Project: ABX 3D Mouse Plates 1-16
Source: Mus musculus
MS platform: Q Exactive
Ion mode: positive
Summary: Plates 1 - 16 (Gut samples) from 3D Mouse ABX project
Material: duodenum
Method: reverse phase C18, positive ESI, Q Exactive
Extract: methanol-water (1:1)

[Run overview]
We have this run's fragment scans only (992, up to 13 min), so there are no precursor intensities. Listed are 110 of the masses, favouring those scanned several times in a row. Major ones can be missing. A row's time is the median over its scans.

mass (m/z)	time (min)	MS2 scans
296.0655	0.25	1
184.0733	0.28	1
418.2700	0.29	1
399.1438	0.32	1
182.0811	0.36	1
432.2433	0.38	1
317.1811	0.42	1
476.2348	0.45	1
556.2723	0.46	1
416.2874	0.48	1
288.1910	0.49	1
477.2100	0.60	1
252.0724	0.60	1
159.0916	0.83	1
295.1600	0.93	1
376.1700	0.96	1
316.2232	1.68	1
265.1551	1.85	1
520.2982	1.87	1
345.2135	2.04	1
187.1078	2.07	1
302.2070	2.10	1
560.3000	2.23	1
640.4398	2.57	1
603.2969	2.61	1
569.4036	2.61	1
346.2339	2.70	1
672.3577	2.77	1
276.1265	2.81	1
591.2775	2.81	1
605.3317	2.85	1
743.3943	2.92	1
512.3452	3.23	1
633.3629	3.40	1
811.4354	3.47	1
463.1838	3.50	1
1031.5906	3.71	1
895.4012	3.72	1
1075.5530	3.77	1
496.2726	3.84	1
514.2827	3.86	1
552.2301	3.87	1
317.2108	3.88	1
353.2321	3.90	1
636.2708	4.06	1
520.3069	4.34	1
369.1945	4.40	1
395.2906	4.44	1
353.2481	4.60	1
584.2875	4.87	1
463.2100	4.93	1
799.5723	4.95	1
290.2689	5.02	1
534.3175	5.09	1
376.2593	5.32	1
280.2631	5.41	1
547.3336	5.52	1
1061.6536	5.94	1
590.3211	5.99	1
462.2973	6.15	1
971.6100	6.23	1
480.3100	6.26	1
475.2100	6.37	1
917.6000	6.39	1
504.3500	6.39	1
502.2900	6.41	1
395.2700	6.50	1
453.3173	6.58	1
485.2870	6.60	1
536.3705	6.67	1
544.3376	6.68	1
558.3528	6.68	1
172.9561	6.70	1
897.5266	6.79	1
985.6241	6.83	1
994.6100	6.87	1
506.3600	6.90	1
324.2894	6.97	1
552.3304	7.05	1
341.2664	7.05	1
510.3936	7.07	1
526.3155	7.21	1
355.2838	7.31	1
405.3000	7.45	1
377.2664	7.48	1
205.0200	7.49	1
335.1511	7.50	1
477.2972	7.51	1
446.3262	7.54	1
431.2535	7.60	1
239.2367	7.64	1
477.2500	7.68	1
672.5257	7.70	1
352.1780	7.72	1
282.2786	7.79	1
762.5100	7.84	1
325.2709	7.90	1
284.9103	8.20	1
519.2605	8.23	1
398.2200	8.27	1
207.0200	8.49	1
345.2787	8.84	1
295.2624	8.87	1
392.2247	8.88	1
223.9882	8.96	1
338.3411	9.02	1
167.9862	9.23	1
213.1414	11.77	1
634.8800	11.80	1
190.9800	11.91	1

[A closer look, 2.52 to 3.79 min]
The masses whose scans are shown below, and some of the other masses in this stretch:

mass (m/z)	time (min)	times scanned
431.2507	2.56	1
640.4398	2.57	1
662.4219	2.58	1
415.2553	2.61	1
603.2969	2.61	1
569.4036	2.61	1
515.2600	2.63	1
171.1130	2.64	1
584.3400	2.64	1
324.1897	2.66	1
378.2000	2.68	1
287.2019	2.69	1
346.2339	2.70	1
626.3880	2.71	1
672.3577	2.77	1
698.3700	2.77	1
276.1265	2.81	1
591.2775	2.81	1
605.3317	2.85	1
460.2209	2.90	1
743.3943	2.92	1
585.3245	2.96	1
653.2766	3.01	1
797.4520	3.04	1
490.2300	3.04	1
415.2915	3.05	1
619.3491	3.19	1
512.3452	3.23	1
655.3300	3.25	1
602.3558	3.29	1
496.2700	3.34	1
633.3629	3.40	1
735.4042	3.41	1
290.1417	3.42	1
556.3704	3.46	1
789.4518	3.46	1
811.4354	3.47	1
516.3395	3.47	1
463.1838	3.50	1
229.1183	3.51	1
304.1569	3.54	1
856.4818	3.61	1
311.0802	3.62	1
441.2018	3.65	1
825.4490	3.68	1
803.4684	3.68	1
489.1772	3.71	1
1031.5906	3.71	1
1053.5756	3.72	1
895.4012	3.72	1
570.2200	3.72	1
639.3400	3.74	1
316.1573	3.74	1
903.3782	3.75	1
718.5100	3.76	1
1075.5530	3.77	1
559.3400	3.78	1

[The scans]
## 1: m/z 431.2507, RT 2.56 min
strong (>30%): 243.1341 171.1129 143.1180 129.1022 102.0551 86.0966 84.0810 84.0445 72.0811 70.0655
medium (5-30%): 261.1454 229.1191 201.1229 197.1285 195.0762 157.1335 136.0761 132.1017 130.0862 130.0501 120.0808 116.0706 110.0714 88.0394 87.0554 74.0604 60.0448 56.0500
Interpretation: Tentatively CCC(C)C(N)C(=O)NC(C)C(=O)NC(C(=O)NC(CCC(=O)O)C(=O)O)C(C)C or a related isomer (C19H34N4O7, [M+H]+).
Peaks: m/z 56.0500 C3H6N+; m/z 60.0448 C2H6NO+; m/z 70.0655 C4H8N+; m/z 72.0811 C4H10N+; m/z 74.0604 C3H8NO+; m/z 84.0445 C4H6NO+; m/z 84.0810 C5H10N+; m/z 86.0966 C5H12N+; m/z 87.0554 C3H7N2O+; m/z 88.0394 C3H6NO2+; m/z 102.0551 C4H8NO2+; m/z 110.0714 C5H8N3+; m/z 116.0706 C5H10NO2+; m/z 120.0808 C8H10N+; m/z 129.1022 C6H13N2O+; m/z 130.0501 C5H8NO3+; m/z 130.0862 C6H12NO2+; m/z 132.1017 C6H14NO2+; m/z 136.0761 C8H10NO+; m/z 143.1180 C7H15N2O+; m/z 157.1335 C8H17N2O+; m/z 171.1129 C8H15N2O2+; m/z 195.0762 C9H11N2O3+; m/z 197.1285 C10H17N2O2+; m/z 201.1229 C9H17N2O3+; m/z 229.1191 C10H17N2O4+; m/z 243.1341 C11H19N2O4+; m/z 261.1454 C11H21N2O5+

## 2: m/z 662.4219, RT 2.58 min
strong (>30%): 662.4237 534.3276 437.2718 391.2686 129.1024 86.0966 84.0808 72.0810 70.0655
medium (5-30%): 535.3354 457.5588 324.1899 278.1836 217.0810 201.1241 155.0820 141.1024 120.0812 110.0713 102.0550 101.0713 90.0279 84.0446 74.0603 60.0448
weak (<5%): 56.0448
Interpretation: Tentative composition C31H57N7NaO7+.
Peaks: m/z 60.0448 C2H6NO+; m/z 70.0655 C4H8N+; m/z 72.0810 C4H10N+; m/z 74.0603 C3H8NO+; m/z 84.0446 C4H6NO+; m/z 84.0808 C5H10N+; m/z 86.0966 C5H12N+; m/z 101.0713 C4H9N2O+; m/z 102.0550 C4H8NO2+; m/z 110.0713 C5H8N3+; m/z 120.0812 C8H10N+; m/z 129.1024 C6H13N2O+; m/z 141.1024 C7H13N2O+; m/z 155.0820 C7H11N2O2+; m/z 201.1241 C9H17N2O3+; m/z 217.0810 C7H10N6NaO+; m/z 437.2718 C17H37N6O7+; m/z 662.4237 C31H57N7NaO7+ (precursor)

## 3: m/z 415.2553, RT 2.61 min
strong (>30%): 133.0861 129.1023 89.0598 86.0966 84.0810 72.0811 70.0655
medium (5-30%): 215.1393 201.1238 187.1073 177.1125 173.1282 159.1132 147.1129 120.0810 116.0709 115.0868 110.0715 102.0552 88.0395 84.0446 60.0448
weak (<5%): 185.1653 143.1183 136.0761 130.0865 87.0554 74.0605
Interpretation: Candidate ion formulas, none certain: C19H35N4O6+, score 0.20. Low-mass fragments fit 159.1132 C7H15N2O2+, 147.1129 C6H15N2O2+, 133.0861 C6H13O3+, 129.1023 C6H13N2O+, 120.0810 C8H10N+, 116.0709 C5H10NO2+, 115.0868 C5H11N2O+, 110.0715 C5H8N3+, 102.0552 C4H8NO2+, 89.0598 C4H9O2+, 88.0395 C3H6NO2+, 86.0966 C5H12N+, 84.0810 C5H10N+, 84.0446 C4H6NO+, 72.0811 C4H10N+, 70.0655 C4H8N+, 60.0448 C2H6NO+.

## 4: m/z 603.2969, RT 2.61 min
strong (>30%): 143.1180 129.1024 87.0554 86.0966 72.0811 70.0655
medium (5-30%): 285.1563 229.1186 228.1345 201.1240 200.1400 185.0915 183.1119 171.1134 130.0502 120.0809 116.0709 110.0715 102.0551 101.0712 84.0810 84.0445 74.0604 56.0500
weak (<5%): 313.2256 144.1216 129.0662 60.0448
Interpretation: Tentative composition C25H43N6O11+.
Peaks: m/z 56.0500 C3H6N+; m/z 60.0448 C2H6NO+; m/z 70.0655 C4H8N+; m/z 72.0811 C4H10N+; m/z 74.0604 C3H8NO+; m/z 84.0445 C4H6NO+; m/z 84.0810 C5H10N+; m/z 86.0966 C5H12N+; m/z 87.0554 C3H7N2O+; m/z 101.0712 C4H9N2O+; m/z 102.0551 C4H8NO2+; m/z 110.0715 C5H8N3+; m/z 116.0709 C5H10NO2+; m/z 120.0809 C8H10N+; m/z 129.1024 C6H13N2O+; m/z 130.0502 C5H8NO3+; m/z 143.1180 C7H15N2O+; m/z 171.1134 C8H15N2O2+; m/z 185.0915 C8H13N2O3+; m/z 200.1400 C9H18N3O2+; m/z 201.1240 C9H17N2O3+; m/z 228.1345 C10H18N3O3+; m/z 229.1186 C10H17N2O4+; m/z 285.1563 C12H21N4O4+

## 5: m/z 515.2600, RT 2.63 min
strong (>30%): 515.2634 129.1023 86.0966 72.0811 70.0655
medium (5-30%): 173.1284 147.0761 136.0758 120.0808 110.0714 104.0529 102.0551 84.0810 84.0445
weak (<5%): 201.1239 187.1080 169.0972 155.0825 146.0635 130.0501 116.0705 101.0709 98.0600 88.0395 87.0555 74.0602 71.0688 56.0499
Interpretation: Candidate ion formulas, none certain: C24H39N2O10+, score 0.47. Low-mass fragments fit 173.1284 C8H17N2O2+, 147.0761 C5H11N2O3+, 136.0758 C8H10NO+, 129.1023 C6H13N2O+, 120.0808 C8H10N+, 110.0714 C5H8N3+, 102.0551 C4H8NO2+, 86.0966 C5H12N+, 84.0810 C5H10N+, 84.0445 C4H6NO+, 72.0811 C4H10N+, 70.0655 C4H8N+.

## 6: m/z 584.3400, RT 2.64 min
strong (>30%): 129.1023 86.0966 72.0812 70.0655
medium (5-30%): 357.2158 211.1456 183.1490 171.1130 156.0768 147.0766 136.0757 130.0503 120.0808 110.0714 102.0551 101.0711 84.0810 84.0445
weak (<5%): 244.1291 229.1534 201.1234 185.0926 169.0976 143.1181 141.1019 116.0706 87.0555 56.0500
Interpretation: Tentative composition C26H46N7O8+.
Peaks: m/z 56.0500 C3H6N+; m/z 70.0655 C4H8N+; m/z 72.0812 C4H10N+; m/z 84.0445 C4H6NO+; m/z 84.0810 C5H10N+; m/z 86.0966 C5H12N+; m/z 87.0555 C3H7N2O+; m/z 101.0711 C4H9N2O+; m/z 102.0551 C4H8NO2+; m/z 110.0714 C5H8N3+; m/z 116.0706 C5H10NO2+; m/z 120.0808 C8H10N+; m/z 129.1023 C6H13N2O+; m/z 130.0503 C5H8NO3+; m/z 136.0757 C8H10NO+; m/z 143.1181 C7H15N2O+; m/z 147.0766 C5H11N2O3+; m/z 156.0768 C6H10N3O2+; m/z 169.0976 C8H13N2O2+; m/z 171.1130 C8H15N2O2+; m/z 183.1490 C10H19N2O+

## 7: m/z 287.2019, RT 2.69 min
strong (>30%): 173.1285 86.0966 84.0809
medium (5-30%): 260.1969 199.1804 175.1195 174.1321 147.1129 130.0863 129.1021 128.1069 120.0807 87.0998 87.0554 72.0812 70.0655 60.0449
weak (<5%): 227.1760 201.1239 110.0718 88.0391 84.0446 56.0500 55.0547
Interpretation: Low-mass fragments fit 87.0554 C3H7N2O+, 86.0966 C5H12N+, 84.0809 C5H10N+, 72.0812 C4H10N+, 70.0655 C4H8N+, 60.0449 C2H6NO+.

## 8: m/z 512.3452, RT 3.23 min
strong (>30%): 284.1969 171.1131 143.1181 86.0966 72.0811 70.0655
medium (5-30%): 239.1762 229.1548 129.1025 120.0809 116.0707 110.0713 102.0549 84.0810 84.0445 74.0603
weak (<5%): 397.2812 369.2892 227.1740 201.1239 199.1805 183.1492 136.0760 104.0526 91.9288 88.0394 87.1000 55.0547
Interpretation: C25H46N5O6+; most likely C25H45N5O6 as [M+H]+. No structure assigned.
Peaks: m/z 70.0655 C4H8N+; m/z 72.0811 C4H10N+; m/z 74.0603 C3H8NO+; m/z 84.0445 C4H6NO+; m/z 84.0810 C5H10N+; m/z 86.0966 C5H12N+; m/z 102.0549 C4H8NO2+; m/z 110.0713 C5H8N3+; m/z 116.0707 C5H10NO2+; m/z 120.0809 C8H10N+; m/z 129.1025 C6H13N2O+; m/z 136.0760 C8H10NO+; m/z 143.1181 C7H15N2O+; m/z 171.1131 C8H15N2O2+; m/z 199.1805 C11H23N2O+; m/z 229.1548 C11H21N2O3+; m/z 239.1762 C13H23N2O2+; m/z 284.1969 C14H26N3O3+

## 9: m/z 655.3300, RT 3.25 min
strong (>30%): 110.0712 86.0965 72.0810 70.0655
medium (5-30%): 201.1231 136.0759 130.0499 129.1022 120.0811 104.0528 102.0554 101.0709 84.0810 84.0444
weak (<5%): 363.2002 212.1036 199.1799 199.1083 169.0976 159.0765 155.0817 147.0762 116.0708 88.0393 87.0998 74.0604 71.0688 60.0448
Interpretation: Low-mass fragments fit 136.0759 C8H10NO+, 130.0499 C5H8NO3+, 129.1022 C6H13N2O+, 120.0811 C8H10N+, 110.0712 C5H8N3+, 102.0554 C4H8NO2+, 101.0709 C4H9N2O+, 86.0965 C5H12N+, 84.0810 C5H10N+, 84.0444 C4H6NO+, 72.0810 C4H10N+, 70.0655 C4H8N+.

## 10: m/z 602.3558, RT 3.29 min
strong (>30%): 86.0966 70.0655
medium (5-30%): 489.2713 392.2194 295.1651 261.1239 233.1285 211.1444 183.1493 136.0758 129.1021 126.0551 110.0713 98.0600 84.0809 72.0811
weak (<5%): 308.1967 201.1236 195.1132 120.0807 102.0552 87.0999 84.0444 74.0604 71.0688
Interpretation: C31H48N5O7+; most likely C31H47N5O7 as [M+H]+. No structure assigned. Likely class: Polypeptides.
Peaks: m/z 70.0655 C4H8N+; m/z 72.0811 C4H10N+; m/z 84.0444 C4H6NO+; m/z 84.0809 C5H10N+; m/z 86.0966 C5H12N+; m/z 98.0600 C5H8NO+; m/z 110.0713 C5H8N3+; m/z 120.0807 C8H10N+; m/z 126.0551 C6H8NO2+; m/z 129.1021 C6H13N2O+; m/z 136.0758 C8H10NO+; m/z 183.1493 C10H19N2O+; m/z 211.1444 C11H19N2O2+; m/z 233.1285 C13H17N2O2+; m/z 261.1239 C14H17N2O3+; m/z 295.1651 C15H23N2O4+; m/z 392.2194 C20H30N3O5+; m/z 489.2713 C25H37N4O6+

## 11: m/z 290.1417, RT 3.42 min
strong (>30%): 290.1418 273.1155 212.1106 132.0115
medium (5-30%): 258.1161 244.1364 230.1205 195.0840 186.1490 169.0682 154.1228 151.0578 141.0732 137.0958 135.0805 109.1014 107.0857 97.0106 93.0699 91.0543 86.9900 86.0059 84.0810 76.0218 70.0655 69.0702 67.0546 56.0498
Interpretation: C13H24NO4S+; most likely C13H23NO4S as [M+H]+. No structure assigned.
Peaks: m/z 56.0498 C3H6N+; m/z 67.0546 C5H7+; m/z 69.0702 C5H9+; m/z 70.0655 C4H8N+; m/z 76.0218 C2H6NS+; m/z 84.0810 C5H10N+; m/z 86.0059 C3H4NS+; m/z 86.9900 C3H3OS+; m/z 91.0543 C7H7+; m/z 93.0699 C7H9+; m/z 97.0106 C5H5S+; m/z 107.0857 C8H11+; m/z 109.1014 C8H13+; m/z 132.0115 C4H6NO2S+; m/z 135.0805 C9H11O+; m/z 137.0958 C9H13O+; m/z 141.0732 C8H13S+; m/z 151.0578 C9H11S+; m/z 154.1228 C9H16NO+; m/z 169.0682 C9H13OS+; m/z 186.1490 C10H20NO2+; m/z 195.0840 C11H15OS+; m/z 212.1106 C11H18NOS+; m/z 230.1205 C11H20NO2S+; m/z 244.1364 C12H22NO2S+; m/z 258.1161 C12H20NO3S+; m/z 273.1155 C13H21O4S+; m/z 290.1418 C13H24NO4S+ (precursor)
Chance of each structure for C13H23NO4S [M+H]+: COC(=O)CCCCCCCC1NC(C(=O)O)CS1 (in silico): 19%; not listed: 81%

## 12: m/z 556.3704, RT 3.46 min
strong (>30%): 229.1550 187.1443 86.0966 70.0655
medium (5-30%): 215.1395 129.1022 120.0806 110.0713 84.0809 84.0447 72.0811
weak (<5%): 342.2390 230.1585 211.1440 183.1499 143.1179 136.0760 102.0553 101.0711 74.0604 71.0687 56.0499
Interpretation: C27H50N5O7+; most likely C27H49N5O7 as [M+H]+. No structure assigned.
Peaks: m/z 70.0655 C4H8N+; m/z 72.0811 C4H10N+; m/z 84.0447 C4H6NO+; m/z 84.0809 C5H10N+; m/z 86.0966 C5H12N+; m/z 101.0711 C4H9N2O+; m/z 102.0553 C4H8NO2+; m/z 110.0713 C5H8N3+; m/z 120.0806 C8H10N+; m/z 129.1022 C6H13N2O+; m/z 183.1499 C10H19N2O+; m/z 187.1443 C9H19N2O2+; m/z 215.1395 C10H19N2O3+; m/z 229.1550 C11H21N2O3+

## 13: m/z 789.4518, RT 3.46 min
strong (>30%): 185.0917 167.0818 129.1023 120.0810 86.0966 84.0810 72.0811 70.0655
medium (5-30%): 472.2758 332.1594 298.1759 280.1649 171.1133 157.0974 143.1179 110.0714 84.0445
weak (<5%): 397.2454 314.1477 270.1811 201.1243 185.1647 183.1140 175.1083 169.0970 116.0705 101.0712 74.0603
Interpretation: C38H61N8O10+; most likely C38H60N8O10 as [M+H]+. No structure assigned.
Peaks: m/z 70.0655 C4H8N+; m/z 72.0811 C4H10N+; m/z 74.0603 C3H8NO+; m/z 84.0445 C4H6NO+; m/z 84.0810 C5H10N+; m/z 86.0966 C5H12N+; m/z 110.0714 C5H8N3+; m/z 120.0810 C8H10N+; m/z 129.1023 C6H13N2O+; m/z 143.1179 C7H15N2O+; m/z 157.0974 C7H13N2O2+; m/z 167.0818 C8H11N2O2+; m/z 171.1133 C8H15N2O2+; m/z 175.1083 C7H15N2O3+; m/z 185.0917 C8H13N2O3+; m/z 185.1647 C10H21N2O+; m/z 201.1243 C9H17N2O3+; m/z 280.1649 C14H22N3O3+; m/z 298.1759 C14H24N3O4+

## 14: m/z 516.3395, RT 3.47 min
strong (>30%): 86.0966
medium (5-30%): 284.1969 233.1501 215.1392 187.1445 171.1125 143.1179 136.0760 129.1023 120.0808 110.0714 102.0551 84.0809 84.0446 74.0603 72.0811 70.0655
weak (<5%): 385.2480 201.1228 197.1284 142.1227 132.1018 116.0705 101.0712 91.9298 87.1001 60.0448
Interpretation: C24H46N5O7+; most likely C24H45N5O7 as [M+H]+. No structure assigned. Likely class: Carboxylic acids and derivatives.
Peaks: m/z 70.0655 C4H8N+; m/z 72.0811 C4H10N+; m/z 74.0603 C3H8NO+; m/z 84.0446 C4H6NO+; m/z 84.0809 C5H10N+; m/z 86.0966 C5H12N+; m/z 101.0712 C4H9N2O+; m/z 102.0551 C4H8NO2+; m/z 110.0714 C5H8N3+; m/z 120.0808 C8H10N+; m/z 129.1023 C6H13N2O+; m/z 136.0760 C8H10NO+; m/z 143.1179 C7H15N2O+; m/z 171.1125 C8H15N2O2+; m/z 187.1445 C9H19N2O2+; m/z 215.1392 C10H19N2O3+; m/z 233.1501 C10H21N2O4+; m/z 284.1969 C14H26N3O3+

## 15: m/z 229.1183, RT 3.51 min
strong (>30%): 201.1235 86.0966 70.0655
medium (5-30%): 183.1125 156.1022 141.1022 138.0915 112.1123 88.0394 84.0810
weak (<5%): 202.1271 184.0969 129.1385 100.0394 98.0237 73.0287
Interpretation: Composition C10H17N2O4+; not identified further.
Peaks: m/z 70.0655 C4H8N+; m/z 84.0810 C5H10N+; m/z 86.0966 C5H12N+; m/z 88.0394 C3H6NO2+; m/z 112.1123 C7H14N+; m/z 138.0915 C8H12NO+; m/z 141.1022 C7H13N2O+; m/z 156.1022 C8H14NO2+; m/z 183.1125 C9H15N2O2+; m/z 184.0969 C9H14NO3+; m/z 201.1235 C9H17N2O3+
Chance of each structure: CC(C)CC1NC(=O)C(CC(=O)O)NC1=O as [M+H]+: 6%; Asp-Ile, CCC(C)C(NC(=O)C(N)CC(=O)O)C(=O)O as [M+H-H2O]+: 5%; aspartylleucine, CC(C)CC(NC(=O)C(N)CC(=O)O)C(=O)O as [M+H-H2O]+: 4%; not listed: 85%

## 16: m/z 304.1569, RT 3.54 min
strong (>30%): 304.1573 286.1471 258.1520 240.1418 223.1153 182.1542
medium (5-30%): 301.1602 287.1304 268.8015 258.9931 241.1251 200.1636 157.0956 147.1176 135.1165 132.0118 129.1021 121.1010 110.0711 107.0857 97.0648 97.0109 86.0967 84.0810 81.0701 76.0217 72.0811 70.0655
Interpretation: Tentative composition C14H26NO4S+.
Peaks: m/z 70.0655 C4H8N+; m/z 72.0811 C4H10N+; m/z 76.0217 C2H6NS+; m/z 81.0701 C6H9+; m/z 84.0810 C5H10N+; m/z 86.0967 C5H12N+; m/z 97.0109 C5H5S+; m/z 97.0648 C6H9O+; m/z 107.0857 C8H11+; m/z 121.1010 C9H13+; m/z 132.0118 C4H6NO2S+; m/z 135.1165 C10H15+; m/z 147.1176 C11H15+; m/z 182.1542 C11H20NO+; m/z 223.1153 C13H19OS+; m/z 240.1418 C13H22NOS+; m/z 241.1251 C13H21O2S+; m/z 258.1520 C13H24NO2S+; m/z 286.1471 C14H24NO3S+; m/z 287.1304 C14H23O4S+; m/z 304.1573 C14H26NO4S+ (precursor)
Chance of each structure for C14H25NO4S [M+H]+: O=C(O)CCCCCCCCCC1NC(C(=O)O)CS1 (in silico): 18%; not listed: 82%

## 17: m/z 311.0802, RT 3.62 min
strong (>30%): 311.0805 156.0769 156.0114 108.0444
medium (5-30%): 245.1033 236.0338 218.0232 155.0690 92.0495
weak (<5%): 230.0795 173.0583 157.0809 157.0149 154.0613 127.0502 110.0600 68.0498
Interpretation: Putatively Sulfadimethoxine (C12H14N4O4S, [M+H]+): COc1cc(NS(=O)(=O)c2ccc(N)cc2)nc(OC)n1 The spectrum does not separate it from Sulfadoxine (COc1ncnc(NS(=O)(=O)c2ccc(N)cc2)c1OC).
Peaks: m/z 92.0495 C6H6N+; m/z 108.0444 C6H6NO+; m/z 110.0600 C6H8NO+; m/z 127.0502 C5H7N2O2+; m/z 154.0613 C6H8N3O2+; m/z 156.0114 C6H6NO2S+; m/z 156.0769 C6H10N3O2+; m/z 218.0232 C6H8N3O4S+; m/z 245.1033 C12H13N4O2+; m/z 311.0805 C12H15N4O4S+ (precursor)

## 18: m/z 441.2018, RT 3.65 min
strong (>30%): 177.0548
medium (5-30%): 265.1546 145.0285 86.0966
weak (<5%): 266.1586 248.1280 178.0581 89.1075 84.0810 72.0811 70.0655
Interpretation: [M+H]+, C24H28N2O6, COc1cc(C=CC(=O)NCCCCNC(=O)C=Cc2ccc(O)c(OC)c2)ccc1O, Diferuloyl putrescine [level 2].
Peaks: m/z 145.0285 C9H5O2+; m/z 177.0548 C10H9O3+ feruloyl acylium; m/z 248.1280 C14H18NO3+ (piece *CCCCNC(=O)C=Cc1ccc(O)c(OC)c1); m/z 265.1546 C14H21N2O3+ (piece *NCCCCNC(=O)C=Cc1ccc(O)c(OC)c1)

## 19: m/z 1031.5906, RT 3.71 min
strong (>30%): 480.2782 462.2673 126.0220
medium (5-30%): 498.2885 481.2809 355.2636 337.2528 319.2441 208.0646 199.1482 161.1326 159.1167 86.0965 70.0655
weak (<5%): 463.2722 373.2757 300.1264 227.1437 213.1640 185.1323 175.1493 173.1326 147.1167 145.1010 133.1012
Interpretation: Composition C52H91N2O14S2+; not identified further.
Peaks: m/z 70.0655 C4H8N+; m/z 86.0965 C5H12N+; m/z 126.0220 C2H8NO3S+; m/z 147.1167 C11H15+; m/z 159.1167 C12H15+; m/z 161.1326 C12H17+; m/z 173.1326 C13H17+; m/z 199.1482 C15H19+; m/z 208.0646 C7H14NO4S+; m/z 213.1640 C16H21+; m/z 355.2636 C24H35O2+; m/z 462.2673 C26H40NO4S+; m/z 480.2782 C26H42NO5S+; m/z 498.2885 C26H44NO6S+

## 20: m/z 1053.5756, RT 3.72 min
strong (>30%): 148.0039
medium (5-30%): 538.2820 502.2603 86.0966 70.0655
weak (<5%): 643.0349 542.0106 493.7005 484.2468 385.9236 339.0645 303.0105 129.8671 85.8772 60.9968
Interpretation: Composition C52H90N2NaO14S2+; not identified further. Likely class: Steroids and steroid derivatives.
Peaks: m/z 70.0655 C4H8N+; m/z 86.0966 C5H12N+
Chance of each structure for C26H45NO7S [2M+Na]+: taurohyocholic acid, CC(CCC(=O)NCCS(=O)(=O)O)C1CCC2C3C(O)C(O)C4CC(O)CCC4(C)C3CCC12C: 13%; Taurocholic acid, CC(CCC(=O)NCCS(=O)(=O)O)C1CCC2C3C(O)CC4CC(O)CCC4(C)C3CC(O)C12C: 7%; not listed: 80%

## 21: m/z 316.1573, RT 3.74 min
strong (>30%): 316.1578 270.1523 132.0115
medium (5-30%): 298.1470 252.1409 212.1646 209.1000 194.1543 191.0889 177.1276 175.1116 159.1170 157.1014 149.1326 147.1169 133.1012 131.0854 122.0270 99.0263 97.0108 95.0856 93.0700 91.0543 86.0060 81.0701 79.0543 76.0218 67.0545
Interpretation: C15H26NO4S+; most likely C15H25NO4S as [M+H]+. No structure assigned.
Peaks: m/z 67.0545 C5H7+; m/z 76.0218 C2H6NS+; m/z 79.0543 C6H7+; m/z 81.0701 C6H9+; m/z 86.0060 C3H4NS+; m/z 91.0543 C7H7+; m/z 93.0700 C7H9+; m/z 95.0856 C7H11+; m/z 97.0108 C5H5S+; m/z 99.0263 C5H7S+; m/z 122.0270 C3H8NO2S+; m/z 131.0854 C10H11+; m/z 132.0115 C4H6NO2S+; m/z 133.1012 C10H13+; m/z 147.1169 C11H15+; m/z 149.1326 C11H17+; m/z 157.1014 C12H13+; m/z 159.1170 C12H15+; m/z 175.1116 C12H15O+; m/z 177.1276 C12H17O+; m/z 191.0889 C12H15S+; m/z 194.1543 C12H20NO+; m/z 209.1000 C12H17OS+; m/z 212.1646 C12H22NO2+; m/z 252.1409 C14H22NOS+; m/z 270.1523 C14H24NO2S+; m/z 298.1470 C15H24NO3S+; m/z 316.1578 C15H26NO4S+ (precursor)
Chance of each structure for C15H25NO4S [M+H]+: O=C(O)CCCCCCC=CCCC1NC(C(=O)O)CS1 (in silico): 11%; not listed: 89%

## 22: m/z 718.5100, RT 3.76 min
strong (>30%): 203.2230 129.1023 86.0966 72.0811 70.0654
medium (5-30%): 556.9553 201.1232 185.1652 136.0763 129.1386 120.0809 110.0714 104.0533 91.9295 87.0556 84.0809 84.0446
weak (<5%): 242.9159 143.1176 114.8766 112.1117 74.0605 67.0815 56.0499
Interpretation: Low-mass fragments fit 136.0763 C8H10NO+, 129.1386 C7H17N2+, 129.1023 C6H13N2O+, 120.0809 C8H10N+, 110.0714 C5H8N3+, 87.0556 C3H7N2O+, 86.0966 C5H12N+, 84.0809 C5H10N+, 84.0446 C4H6NO+, 72.0811 C4H10N+, 70.0654 C4H8N+.

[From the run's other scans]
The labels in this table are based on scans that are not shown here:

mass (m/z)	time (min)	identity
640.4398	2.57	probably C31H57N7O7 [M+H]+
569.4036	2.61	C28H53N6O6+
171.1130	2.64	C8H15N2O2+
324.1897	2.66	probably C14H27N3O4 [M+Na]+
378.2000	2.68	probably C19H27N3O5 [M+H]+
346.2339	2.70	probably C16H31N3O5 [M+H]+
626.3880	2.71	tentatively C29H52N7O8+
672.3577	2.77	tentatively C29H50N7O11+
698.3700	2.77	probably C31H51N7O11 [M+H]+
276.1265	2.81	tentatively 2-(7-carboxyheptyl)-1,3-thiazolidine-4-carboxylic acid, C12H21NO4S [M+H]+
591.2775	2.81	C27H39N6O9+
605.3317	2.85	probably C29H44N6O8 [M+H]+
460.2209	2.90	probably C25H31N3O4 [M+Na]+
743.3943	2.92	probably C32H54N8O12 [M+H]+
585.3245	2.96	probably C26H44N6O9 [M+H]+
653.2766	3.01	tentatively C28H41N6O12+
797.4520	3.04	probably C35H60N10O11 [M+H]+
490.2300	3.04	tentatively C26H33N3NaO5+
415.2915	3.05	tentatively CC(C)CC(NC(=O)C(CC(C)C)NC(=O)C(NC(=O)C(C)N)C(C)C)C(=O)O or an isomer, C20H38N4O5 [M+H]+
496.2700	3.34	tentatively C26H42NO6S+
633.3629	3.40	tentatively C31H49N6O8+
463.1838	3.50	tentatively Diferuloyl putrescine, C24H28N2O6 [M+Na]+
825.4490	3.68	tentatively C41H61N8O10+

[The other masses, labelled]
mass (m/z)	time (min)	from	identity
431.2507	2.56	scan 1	tentatively CCC(C)C(N)C(=O)NC(C)C(=O)NC(C(=O)NC(CCC(=O)O)C(=O)O)C(C)C or an isomer, C19H34N4O7 [M+H]+
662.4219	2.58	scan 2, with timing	probably [M+Na]+ of the molecule that gives 640.4398 (C31H57N7O7)
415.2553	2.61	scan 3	unknown
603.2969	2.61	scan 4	tentatively C25H43N6O11+
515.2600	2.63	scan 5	unknown
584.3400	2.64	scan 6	tentatively C26H46N7O8+
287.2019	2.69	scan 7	unknown
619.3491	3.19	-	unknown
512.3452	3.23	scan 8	probably C25H45N5O6 [M+H]+
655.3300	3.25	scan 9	unknown
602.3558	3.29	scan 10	probably C31H47N5O7 [M+H]+
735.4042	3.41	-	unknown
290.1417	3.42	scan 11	probably C13H23NO4S [M+H]+
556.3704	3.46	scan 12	probably C27H49N5O7 [M+H]+
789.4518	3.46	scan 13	probably C38H60N8O10 [M+H]+
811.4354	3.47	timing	probably [M+Na]+ of the molecule that gives 789.4518 (C38H60N8O10)
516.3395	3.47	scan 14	probably C24H45N5O7 [M+H]+
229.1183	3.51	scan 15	C10H17N2O4+
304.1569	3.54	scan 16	tentatively C14H26NO4S+
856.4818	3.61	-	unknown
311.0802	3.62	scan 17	putatively Sulfadimethoxine or an isomer, C12H14N4O4S [M+H]+, often an added standard
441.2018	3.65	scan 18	putatively Diferuloyl putrescine, C24H28N2O6 [M+H]+
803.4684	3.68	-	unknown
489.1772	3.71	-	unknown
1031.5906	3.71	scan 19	C52H91N2O14S2+
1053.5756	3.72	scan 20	C52H90N2NaO14S2+
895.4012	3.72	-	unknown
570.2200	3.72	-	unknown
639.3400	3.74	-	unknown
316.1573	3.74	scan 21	probably C15H25NO4S [M+H]+
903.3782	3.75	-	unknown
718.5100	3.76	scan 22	unknown
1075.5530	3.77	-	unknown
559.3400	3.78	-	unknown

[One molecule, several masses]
- At 2.57 min, 2 masses probably come from one molecule, C31H57N7O7: 640.4398 [M+H]+ and 662.4219 [M+Na]+.
- At 3.46 min, 2 masses probably come from one molecule, C38H60N8O10: 789.4518 [M+H]+ and 811.4354 [M+Na]+.